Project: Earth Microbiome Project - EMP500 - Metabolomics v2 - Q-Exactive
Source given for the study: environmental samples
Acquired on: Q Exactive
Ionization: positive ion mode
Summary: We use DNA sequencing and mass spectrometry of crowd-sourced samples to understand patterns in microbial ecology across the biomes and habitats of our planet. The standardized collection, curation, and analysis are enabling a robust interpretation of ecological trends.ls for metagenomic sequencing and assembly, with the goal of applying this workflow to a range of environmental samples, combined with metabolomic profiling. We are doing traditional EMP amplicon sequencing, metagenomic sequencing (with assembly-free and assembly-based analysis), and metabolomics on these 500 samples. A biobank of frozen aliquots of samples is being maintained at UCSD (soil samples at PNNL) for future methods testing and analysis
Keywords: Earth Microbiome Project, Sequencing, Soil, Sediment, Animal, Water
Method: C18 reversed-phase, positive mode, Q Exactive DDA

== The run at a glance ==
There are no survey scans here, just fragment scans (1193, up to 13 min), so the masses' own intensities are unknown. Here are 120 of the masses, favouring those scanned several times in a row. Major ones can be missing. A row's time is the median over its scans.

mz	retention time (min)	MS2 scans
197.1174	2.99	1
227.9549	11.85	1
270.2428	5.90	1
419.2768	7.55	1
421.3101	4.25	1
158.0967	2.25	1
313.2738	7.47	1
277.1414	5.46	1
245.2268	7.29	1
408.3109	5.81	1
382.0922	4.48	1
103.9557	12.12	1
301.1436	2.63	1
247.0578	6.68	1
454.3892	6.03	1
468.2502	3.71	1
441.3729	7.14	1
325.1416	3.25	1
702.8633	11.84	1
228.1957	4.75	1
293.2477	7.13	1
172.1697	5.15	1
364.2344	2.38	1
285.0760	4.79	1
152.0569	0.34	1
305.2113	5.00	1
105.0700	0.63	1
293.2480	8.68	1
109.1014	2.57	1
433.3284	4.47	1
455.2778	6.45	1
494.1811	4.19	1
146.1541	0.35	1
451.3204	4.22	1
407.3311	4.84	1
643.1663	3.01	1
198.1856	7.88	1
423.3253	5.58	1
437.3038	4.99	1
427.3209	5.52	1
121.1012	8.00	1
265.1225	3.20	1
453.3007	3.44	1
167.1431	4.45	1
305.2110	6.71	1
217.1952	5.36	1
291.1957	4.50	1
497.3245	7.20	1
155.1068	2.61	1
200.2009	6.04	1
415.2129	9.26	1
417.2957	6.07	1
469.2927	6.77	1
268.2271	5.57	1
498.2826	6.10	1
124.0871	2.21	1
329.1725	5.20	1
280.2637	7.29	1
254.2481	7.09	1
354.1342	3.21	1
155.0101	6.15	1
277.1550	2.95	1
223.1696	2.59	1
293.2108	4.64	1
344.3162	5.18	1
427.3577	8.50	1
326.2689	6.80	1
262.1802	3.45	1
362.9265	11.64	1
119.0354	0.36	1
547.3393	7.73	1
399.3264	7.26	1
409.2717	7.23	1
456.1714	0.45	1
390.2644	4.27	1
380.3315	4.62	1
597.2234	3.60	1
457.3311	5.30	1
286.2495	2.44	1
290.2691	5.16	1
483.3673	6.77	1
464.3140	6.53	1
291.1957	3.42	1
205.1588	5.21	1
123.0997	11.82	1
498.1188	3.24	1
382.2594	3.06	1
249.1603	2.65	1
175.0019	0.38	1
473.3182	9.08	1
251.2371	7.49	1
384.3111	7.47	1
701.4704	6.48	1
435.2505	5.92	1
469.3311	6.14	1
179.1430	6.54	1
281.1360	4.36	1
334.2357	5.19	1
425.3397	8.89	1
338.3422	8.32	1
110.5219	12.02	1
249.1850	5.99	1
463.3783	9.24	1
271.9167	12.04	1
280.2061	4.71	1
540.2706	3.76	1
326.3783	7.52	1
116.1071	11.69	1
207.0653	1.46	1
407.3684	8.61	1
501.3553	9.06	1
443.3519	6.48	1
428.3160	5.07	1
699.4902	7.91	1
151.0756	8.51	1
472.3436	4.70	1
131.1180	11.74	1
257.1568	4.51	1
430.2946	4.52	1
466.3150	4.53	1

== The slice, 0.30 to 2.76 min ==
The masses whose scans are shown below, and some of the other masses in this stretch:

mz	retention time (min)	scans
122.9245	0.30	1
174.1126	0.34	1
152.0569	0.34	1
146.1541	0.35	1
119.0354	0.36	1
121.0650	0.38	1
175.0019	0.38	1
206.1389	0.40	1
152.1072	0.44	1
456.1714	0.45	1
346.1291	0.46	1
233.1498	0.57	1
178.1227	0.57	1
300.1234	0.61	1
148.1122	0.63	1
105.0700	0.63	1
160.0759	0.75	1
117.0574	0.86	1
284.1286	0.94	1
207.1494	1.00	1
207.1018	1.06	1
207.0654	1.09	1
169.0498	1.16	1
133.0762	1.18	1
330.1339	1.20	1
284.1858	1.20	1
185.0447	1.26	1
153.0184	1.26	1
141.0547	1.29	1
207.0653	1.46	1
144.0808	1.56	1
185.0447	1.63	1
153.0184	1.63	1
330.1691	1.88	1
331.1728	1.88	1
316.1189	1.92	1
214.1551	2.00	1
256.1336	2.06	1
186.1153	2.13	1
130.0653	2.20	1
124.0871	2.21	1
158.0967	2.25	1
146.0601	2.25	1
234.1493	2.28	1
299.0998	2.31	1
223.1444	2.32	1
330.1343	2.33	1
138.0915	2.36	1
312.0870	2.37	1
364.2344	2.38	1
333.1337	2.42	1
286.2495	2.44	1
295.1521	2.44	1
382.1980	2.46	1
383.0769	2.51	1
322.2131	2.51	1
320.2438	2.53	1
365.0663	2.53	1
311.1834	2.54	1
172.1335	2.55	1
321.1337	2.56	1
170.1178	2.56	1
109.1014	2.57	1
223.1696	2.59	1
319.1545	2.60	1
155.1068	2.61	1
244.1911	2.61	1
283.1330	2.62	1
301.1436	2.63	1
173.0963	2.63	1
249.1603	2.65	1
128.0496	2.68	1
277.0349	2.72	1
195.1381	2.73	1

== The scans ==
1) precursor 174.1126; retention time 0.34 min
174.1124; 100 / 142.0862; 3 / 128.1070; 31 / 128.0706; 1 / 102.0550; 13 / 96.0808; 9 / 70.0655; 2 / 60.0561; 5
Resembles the [M+H]+ spectrum of a known compound (CCC(NC(C(=O)O)C(C)O)C(=O)O, m/z 206.1023); the precursor differs by -O2. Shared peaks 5, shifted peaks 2. So [M+H]+ of C8H15NO3. The formula is firmer than the structure.
Fragment ions: 70.0655 C4H8N+ | 96.0808 C6H10N+ | 102.0550 C4H8NO2+ | 128.1070 C7H14NO+ | 142.0862 C7H12NO2+ | 174.1124 C8H16NO3+ precursor

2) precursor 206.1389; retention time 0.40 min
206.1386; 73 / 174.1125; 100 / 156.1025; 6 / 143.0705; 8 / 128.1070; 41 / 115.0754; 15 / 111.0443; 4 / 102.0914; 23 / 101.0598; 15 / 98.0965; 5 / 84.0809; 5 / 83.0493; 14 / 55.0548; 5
The ion is C9H20NO4+.
Fragment ions: 55.0548 C4H7+ | 83.0493 C5H7O+ | 84.0809 C5H10N+ | 98.0965 C6H12N+ | 101.0598 C5H9O2+ | 102.0914 C5H12NO+ | 111.0443 C6H7O2+ | 115.0754 C6H11O2+ | 128.1070 C7H14NO+ | 143.0705 C7H11O3+ | 156.1025 C8H14NO2+ | 174.1125 C8H16NO3+ | 206.1386 C9H20NO4+ precursor

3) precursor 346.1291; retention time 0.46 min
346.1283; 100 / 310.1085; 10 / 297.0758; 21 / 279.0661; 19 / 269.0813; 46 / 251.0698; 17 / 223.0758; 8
The ion is C18H20NO6+.
Fragment ions: 223.0758 C15H11O2+ | 251.0698 C16H11O3+ | 269.0813 C16H13O4+ | 279.0661 C17H11O4+ | 297.0758 C17H13O5+ | 310.1085 C18H16NO4+ | 346.1283 C18H20NO6+ precursor

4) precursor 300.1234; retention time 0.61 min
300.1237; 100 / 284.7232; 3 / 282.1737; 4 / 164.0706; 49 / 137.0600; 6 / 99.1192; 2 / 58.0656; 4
C17H18NO4+; most likely C17H17NO4 as [M+H]+. No structure assigned.
Possible structures for C17H17NO4 [M+H]+ (probability): 2,3,9,10-Tetrahydroxyberbine, Oc1cc2c(cc1O)C1Cc3ccc(O)c(O)c3CN1CC2: 21% | Oc1cc2c(cc1O)CN1CCc3cc(O)c(O)cc3C1C2: 15% | something else: 64%
Fragment ions: 58.0656 C3H8N+ | 137.0600 C8H9O2+ | 164.0706 C9H10NO2+ | 300.1237 C17H18NO4+ precursor

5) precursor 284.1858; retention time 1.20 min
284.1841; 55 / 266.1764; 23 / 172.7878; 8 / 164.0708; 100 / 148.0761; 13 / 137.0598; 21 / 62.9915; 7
Tentative composition C15H26NO4+.

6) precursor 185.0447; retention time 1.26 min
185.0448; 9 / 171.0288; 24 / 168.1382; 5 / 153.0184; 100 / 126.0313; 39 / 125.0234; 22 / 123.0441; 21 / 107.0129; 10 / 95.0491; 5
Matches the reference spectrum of Methylgallate. Formula C8H8O5, ion [M+H]+, structure COC(=O)c1cc(O)c(O)c(O)c1. Belongs to Benzene and substituted derivatives.
Fragment ions: 95.0491 C6H7O+ | 123.0441 C7H7O2+ | 125.0234 C6H5O3+ (piece *c1cc(O)c(O)c(O)c1) | 126.0313 C6H6O3+• | 153.0184 C7H5O4+ | 171.0288 C7H7O5+ | 185.0448 C8H9O5+ precursor

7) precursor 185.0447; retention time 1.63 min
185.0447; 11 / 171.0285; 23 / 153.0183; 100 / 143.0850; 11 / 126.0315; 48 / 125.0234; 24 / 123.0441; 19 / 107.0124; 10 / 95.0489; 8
Methylgallate, C8H8O5, [M+H]+, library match (level 2). SMILES COC(=O)c1cc(O)c(O)c(O)c1 No standard was run, so an isomer is possible. Compound class: Benzene and substituted derivatives.
Fragment ions: 95.0489 C6H7O+ | 123.0441 C7H7O2+ | 125.0234 C6H5O3+ (piece *c1cc(O)c(O)c(O)c1) | 126.0315 C6H6O3+• | 153.0183 C7H5O4+ | 171.0285 C7H7O5+ | 185.0447 C8H9O5+ precursor

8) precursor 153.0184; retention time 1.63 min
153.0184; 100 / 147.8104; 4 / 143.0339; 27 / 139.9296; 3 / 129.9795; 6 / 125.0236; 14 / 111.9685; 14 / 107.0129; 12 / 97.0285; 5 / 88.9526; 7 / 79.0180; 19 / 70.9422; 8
The ion is C7H5O4+. May be an in-source fragment.

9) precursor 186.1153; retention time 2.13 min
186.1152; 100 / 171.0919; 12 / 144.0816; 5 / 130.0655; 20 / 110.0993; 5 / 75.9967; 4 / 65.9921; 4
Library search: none. No confident formula. Small ions: 171.0919 C11H11N2+, 130.0655 C9H8N+. Commonly read as 130.0655 (indole methylene), though other structures fit.

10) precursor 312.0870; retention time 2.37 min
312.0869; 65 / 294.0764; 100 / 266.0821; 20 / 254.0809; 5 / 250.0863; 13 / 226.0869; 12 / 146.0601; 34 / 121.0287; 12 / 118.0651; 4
The ion is C17H14NO5+.
Fragment ions: 118.0651 C8H8N+ | 121.0287 C7H5O2+ | 146.0601 C9H8NO+ | 226.0869 C14H12NO2+ | 250.0863 C16H12NO2+ | 254.0809 C15H12NO3+ | 266.0821 C16H12NO3+ | 294.0764 C17H12NO4+ | 312.0869 C17H14NO5+ precursor

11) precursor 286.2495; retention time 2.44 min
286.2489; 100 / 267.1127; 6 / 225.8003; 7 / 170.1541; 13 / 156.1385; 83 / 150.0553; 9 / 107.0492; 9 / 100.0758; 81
C15H32N3O2+; most likely C15H31N3O2 as [M+H]+. No structure assigned.
Possible structures for C15H31N3O2 [M+H]+ (probability): CCCCCC(=O)NCCCCNCCCNC(C)=O (in silico): 9% | CC(=O)NCCCCNCCCNC(=O)C(C)C(C)C (in silico): 4% | CCCCCC(=O)NCCCNCCCCNC(C)=O (in silico): 4% | CC(=O)NCCCNCCCCNC(=O)C(C)C(C)C (in silico): 3% | something else: 80%
Fragment ions: 100.0758 C5H10NO+ | 107.0492 C7H7O+ | 156.1385 C9H18NO+ | 170.1541 C10H20NO+ | 286.2489 C15H32N3O2+ precursor

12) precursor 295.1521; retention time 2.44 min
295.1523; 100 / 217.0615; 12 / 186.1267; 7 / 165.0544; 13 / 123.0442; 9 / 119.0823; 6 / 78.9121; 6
Tentative composition C14H24NaO5+. This ion alone may not settle the call.

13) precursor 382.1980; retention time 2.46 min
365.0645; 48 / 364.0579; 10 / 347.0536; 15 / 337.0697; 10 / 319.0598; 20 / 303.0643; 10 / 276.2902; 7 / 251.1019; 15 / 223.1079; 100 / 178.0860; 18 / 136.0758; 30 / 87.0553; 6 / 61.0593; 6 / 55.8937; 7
Tentative composition C18H28N3O6+.
Possible structures for C18H27N3O6 [M+H]+ (probability): Tyr-Ser-Leu, CC(C)CC(NC(=O)C(CO)NC(=O)C(N)Cc1ccc(O)cc1)C(=O)O: 29% | Ser-Tyr-Leu, CC(C)CC(NC(=O)C(Cc1ccc(O)cc1)NC(=O)C(N)CO)C(=O)O: 6% | Ser-Tyr-Ile, CCC(C)C(NC(=O)C(Cc1ccc(O)cc1)NC(=O)C(N)CO)C(=O)O: 3% | something else: 62%
Fragment ions: 87.0553 C3H7N2O+ | 136.0758 C8H10NO+ | 178.0860 C10H12NO2+ | 223.1079 C11H15N2O3+ | 251.1019 C12H15N2O4+

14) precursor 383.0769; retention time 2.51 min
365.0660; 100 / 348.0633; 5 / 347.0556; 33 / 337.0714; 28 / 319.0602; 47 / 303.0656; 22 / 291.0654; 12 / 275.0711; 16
The ion is C20H15O8+.
Fragment ions: 275.0711 C18H11O3+ | 291.0654 C18H11O4+ | 303.0656 C19H11O4+ | 319.0602 C19H11O5+ | 337.0714 C19H13O6+ | 347.0556 C20H11O6+ | 365.0660 C20H13O7+

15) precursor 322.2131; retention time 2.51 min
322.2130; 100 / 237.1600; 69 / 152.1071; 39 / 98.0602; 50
C17H28N3O3+; most likely C17H27N3O3 as [M+H]+. No structure assigned.
Fragment ions: 98.0602 C5H8NO+ | 152.1071 C9H14NO+ | 237.1600 C13H21N2O2+ | 322.2130 C17H28N3O3+ precursor

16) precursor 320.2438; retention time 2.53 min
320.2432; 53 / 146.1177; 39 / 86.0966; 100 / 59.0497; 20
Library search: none. Formula candidates: C16H34NO5+, score 0.71. Small ions: 146.1177 C7H16NO2+, 86.0966 C5H12N+, 59.0497 C3H7O+. Commonly read as 86.0966 (leucine or isoleucine immonium), though other structures fit.

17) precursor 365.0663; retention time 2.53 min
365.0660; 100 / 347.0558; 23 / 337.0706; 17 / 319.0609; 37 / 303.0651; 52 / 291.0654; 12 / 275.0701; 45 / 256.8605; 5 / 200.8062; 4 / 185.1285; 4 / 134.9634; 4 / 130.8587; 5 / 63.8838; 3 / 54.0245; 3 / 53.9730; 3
The ion is C20H13O7+.
Fragment ions: 275.0701 C18H11O3+ | 291.0654 C18H11O4+ | 303.0651 C19H11O4+ | 319.0609 C19H11O5+ | 337.0706 C19H13O6+ | 347.0558 C20H11O6+ | 365.0660 C20H13O7+ precursor

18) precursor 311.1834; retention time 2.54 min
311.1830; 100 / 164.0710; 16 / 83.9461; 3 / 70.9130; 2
The ion is C15H28NaO5+. A better scan would help confirm this.

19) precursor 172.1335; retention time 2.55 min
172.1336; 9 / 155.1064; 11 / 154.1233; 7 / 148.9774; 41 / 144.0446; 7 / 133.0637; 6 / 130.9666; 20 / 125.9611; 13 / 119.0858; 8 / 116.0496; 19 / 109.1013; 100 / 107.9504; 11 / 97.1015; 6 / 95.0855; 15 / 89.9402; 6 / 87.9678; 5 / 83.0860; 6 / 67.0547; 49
C9H18NO2+; most likely C9H14O2 as [M+NH4]+. No structure assigned.
Fragment ions: 67.0547 C5H7+ | 83.0860 C6H11+ | 95.0855 C7H11+ | 97.1015 C7H13+ | 109.1013 C8H13+ | 119.0858 C9H11+ | 154.1233 C9H16NO+ | 155.1064 C9H15O2+ | 172.1336 C9H18NO2+ precursor

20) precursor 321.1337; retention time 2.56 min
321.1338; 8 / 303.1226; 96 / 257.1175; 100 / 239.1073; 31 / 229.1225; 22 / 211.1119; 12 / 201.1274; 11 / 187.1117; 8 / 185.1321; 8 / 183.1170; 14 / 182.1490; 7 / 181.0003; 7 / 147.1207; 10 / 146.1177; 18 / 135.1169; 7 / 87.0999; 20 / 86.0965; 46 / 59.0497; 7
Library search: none. No confident formula. Mass differences fit H2O to 303.1226, CH2O2 + H2O to 257.1175. Small ions: 146.1177 C7H16NO2+, 86.0965 C5H12N+, 59.0497 C3H7O+. Commonly read as 86.0965 (leucine or isoleucine immonium), though other structures fit.

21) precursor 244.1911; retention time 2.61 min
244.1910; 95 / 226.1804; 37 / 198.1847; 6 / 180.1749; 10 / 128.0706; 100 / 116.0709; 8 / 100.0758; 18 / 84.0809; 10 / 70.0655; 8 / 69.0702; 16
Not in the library, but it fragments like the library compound (CCCCCC(O)C=CCNC(C(=O)O)C(C)C) offset by -14.0157 = -CH2. 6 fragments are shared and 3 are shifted. Ion C13H26NO3+, neutral C13H25NO3. The formula is firmer than the structure.
Fragment ions: 69.0702 C5H9+ | 70.0655 C4H8N+ | 84.0809 C5H10N+ | 100.0758 C5H10NO+ | 116.0709 C5H10NO2+ | 128.0706 C6H10NO2+ | 180.1749 C12H22N+ | 198.1847 C12H24NO+ | 226.1804 C13H24NO2+ | 244.1910 C13H26NO3+ precursor

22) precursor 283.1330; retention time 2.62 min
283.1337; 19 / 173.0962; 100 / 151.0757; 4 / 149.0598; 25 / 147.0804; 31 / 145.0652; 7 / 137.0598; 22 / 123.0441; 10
Tentative composition C18H19O3+.
Fragment ions: 123.0441 C7H7O2+ | 137.0598 C8H9O2+ | 145.0652 C10H9O+ | 147.0804 C10H11O+ | 149.0598 C9H9O2+ | 151.0757 C9H11O2+ | 173.0962 C12H13O+ | 283.1337 C18H19O3+ precursor

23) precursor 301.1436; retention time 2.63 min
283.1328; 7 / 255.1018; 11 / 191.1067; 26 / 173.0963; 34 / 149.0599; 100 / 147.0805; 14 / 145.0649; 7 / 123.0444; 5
The ion is C18H21O4+.
Fragment ions: 123.0444 C7H7O2+ | 145.0649 C10H9O+ | 147.0805 C10H11O+ | 149.0599 C9H9O2+ | 173.0963 C12H13O+ | 191.1067 C12H15O2+ | 255.1018 C16H15O3+ | 283.1328 C18H19O3+

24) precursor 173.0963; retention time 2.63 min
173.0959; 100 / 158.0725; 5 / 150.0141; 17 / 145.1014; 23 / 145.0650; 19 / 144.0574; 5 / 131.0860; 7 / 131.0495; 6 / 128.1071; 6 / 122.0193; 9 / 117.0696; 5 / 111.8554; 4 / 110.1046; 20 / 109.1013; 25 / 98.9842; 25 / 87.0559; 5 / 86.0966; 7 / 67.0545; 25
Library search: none. No confident formula. Mass differences fit CO to 145.1014, C2H4 to 145.0650, C2H2O to 131.0860, C3H6 to 131.0495. Small ions: 145.1014 C11H13+, 131.0860 C10H11+, 117.0696 C9H9+, 109.1013 C8H13+, 67.0545 C5H7+.

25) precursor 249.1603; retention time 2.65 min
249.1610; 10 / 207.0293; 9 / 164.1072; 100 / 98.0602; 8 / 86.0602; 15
C14H21N2O2+; most likely C14H20N2O2 as [M+H]+. No structure assigned.
Fragment ions: 86.0602 C4H8NO+ | 98.0602 C5H8NO+ | 164.1072 C10H14NO+ | 249.1610 C14H21N2O2+ precursor

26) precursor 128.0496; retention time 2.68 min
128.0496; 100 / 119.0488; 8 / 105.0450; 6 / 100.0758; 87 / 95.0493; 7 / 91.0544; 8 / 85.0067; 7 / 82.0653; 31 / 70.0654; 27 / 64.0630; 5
Tentative composition C9H6N+. This ion alone may not settle the call.

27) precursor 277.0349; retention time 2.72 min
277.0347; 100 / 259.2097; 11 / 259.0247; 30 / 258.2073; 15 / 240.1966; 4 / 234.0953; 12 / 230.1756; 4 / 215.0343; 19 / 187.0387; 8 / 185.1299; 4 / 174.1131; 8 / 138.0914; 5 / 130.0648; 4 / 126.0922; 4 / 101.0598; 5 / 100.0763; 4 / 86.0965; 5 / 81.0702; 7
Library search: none. No confident formula. Mass differences fit H2O to 259.0247.

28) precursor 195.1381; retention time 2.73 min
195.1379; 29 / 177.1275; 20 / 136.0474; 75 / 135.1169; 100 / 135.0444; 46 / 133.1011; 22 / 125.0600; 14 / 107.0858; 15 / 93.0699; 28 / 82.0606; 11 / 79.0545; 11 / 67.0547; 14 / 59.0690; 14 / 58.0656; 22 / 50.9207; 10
C12H19O2+; most likely C12H18O2 as [M+H]+. No structure assigned.
Possible structures (probability): C=C(C)C1CC=C(C)C(OC(C)=O)C1 as [M+H]+: 21% | cucurbic acid, CCC=CCC1C(O)CCC1CC(=O)O as [M+H-H2O]+: 4% | something else: 75%
Fragment ions: 67.0547 C5H7+ | 79.0545 C6H7+ | 93.0699 C7H9+ | 107.0858 C8H11+ | 125.0600 C7H9O2+ | 177.1275 C12H17O+ | 195.1379 C12H19O2+ precursor

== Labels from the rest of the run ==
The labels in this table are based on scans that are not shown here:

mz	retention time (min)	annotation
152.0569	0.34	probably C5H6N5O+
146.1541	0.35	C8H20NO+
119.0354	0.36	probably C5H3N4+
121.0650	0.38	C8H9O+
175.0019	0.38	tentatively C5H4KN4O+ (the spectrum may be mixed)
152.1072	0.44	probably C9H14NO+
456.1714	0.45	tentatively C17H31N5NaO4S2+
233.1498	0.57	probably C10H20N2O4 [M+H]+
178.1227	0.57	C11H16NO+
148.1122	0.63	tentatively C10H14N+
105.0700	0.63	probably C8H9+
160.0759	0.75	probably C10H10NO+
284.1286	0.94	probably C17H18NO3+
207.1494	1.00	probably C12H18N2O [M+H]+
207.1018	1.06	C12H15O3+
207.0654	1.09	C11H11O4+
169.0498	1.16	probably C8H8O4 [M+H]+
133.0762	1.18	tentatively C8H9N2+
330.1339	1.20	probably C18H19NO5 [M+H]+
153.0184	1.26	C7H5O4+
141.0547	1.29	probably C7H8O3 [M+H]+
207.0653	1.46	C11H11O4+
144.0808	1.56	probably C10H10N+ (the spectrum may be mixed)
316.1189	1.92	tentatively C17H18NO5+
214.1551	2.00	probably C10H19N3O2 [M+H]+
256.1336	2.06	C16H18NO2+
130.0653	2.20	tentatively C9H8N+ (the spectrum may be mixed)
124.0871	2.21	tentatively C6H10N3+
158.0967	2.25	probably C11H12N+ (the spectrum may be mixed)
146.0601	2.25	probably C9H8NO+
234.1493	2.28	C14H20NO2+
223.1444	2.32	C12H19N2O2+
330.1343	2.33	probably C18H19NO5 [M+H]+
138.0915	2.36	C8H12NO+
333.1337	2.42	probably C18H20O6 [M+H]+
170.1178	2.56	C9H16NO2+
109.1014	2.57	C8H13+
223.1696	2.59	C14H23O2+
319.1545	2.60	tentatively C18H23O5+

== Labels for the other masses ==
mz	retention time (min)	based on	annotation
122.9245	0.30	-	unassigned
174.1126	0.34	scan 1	probably C8H15NO3 [M+H]+
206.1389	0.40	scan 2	C9H20NO4+
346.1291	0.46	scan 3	C18H20NO6+
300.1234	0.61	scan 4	probably C17H17NO4 [M+H]+
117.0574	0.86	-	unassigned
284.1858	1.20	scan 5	tentatively C15H26NO4+
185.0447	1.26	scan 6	putatively Methylgallate, C8H8O5 [M+H]+
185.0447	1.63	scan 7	putatively Methylgallate, C8H8O5 [M+H]+
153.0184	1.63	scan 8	probably C7H5O4+
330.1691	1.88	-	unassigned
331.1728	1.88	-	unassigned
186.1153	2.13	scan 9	unassigned
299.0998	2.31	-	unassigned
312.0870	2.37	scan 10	C17H14NO5+
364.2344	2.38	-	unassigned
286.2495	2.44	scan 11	probably C15H31N3O2 [M+H]+
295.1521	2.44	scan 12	tentatively C14H24NaO5+
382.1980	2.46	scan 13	tentatively C18H28N3O6+
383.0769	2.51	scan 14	C20H15O8+
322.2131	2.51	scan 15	probably C17H27N3O3 [M+H]+
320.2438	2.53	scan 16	unassigned
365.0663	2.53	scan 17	C20H13O7+
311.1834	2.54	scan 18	probably C15H28NaO5+
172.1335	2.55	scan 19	probably C9H14O2 [M+NH4]+
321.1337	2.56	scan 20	unassigned
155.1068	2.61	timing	probably [M+H]+ of the molecule that gives 172.1335 (C9H14O2)
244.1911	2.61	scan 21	C13H26NO3+
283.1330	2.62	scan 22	tentatively C18H19O3+
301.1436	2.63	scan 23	C18H21O4+
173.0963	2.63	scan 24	unassigned
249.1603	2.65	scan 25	probably C14H20N2O2 [M+H]+
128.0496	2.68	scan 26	tentatively C9H6N+
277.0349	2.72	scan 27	unassigned
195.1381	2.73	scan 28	probably C12H18O2 [M+H]+

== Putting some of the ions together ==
- At 2.55 min, 2 masses probably come from one molecule, C9H14O2: 172.1335 [M+NH4]+ and 155.1068 [M+H]+.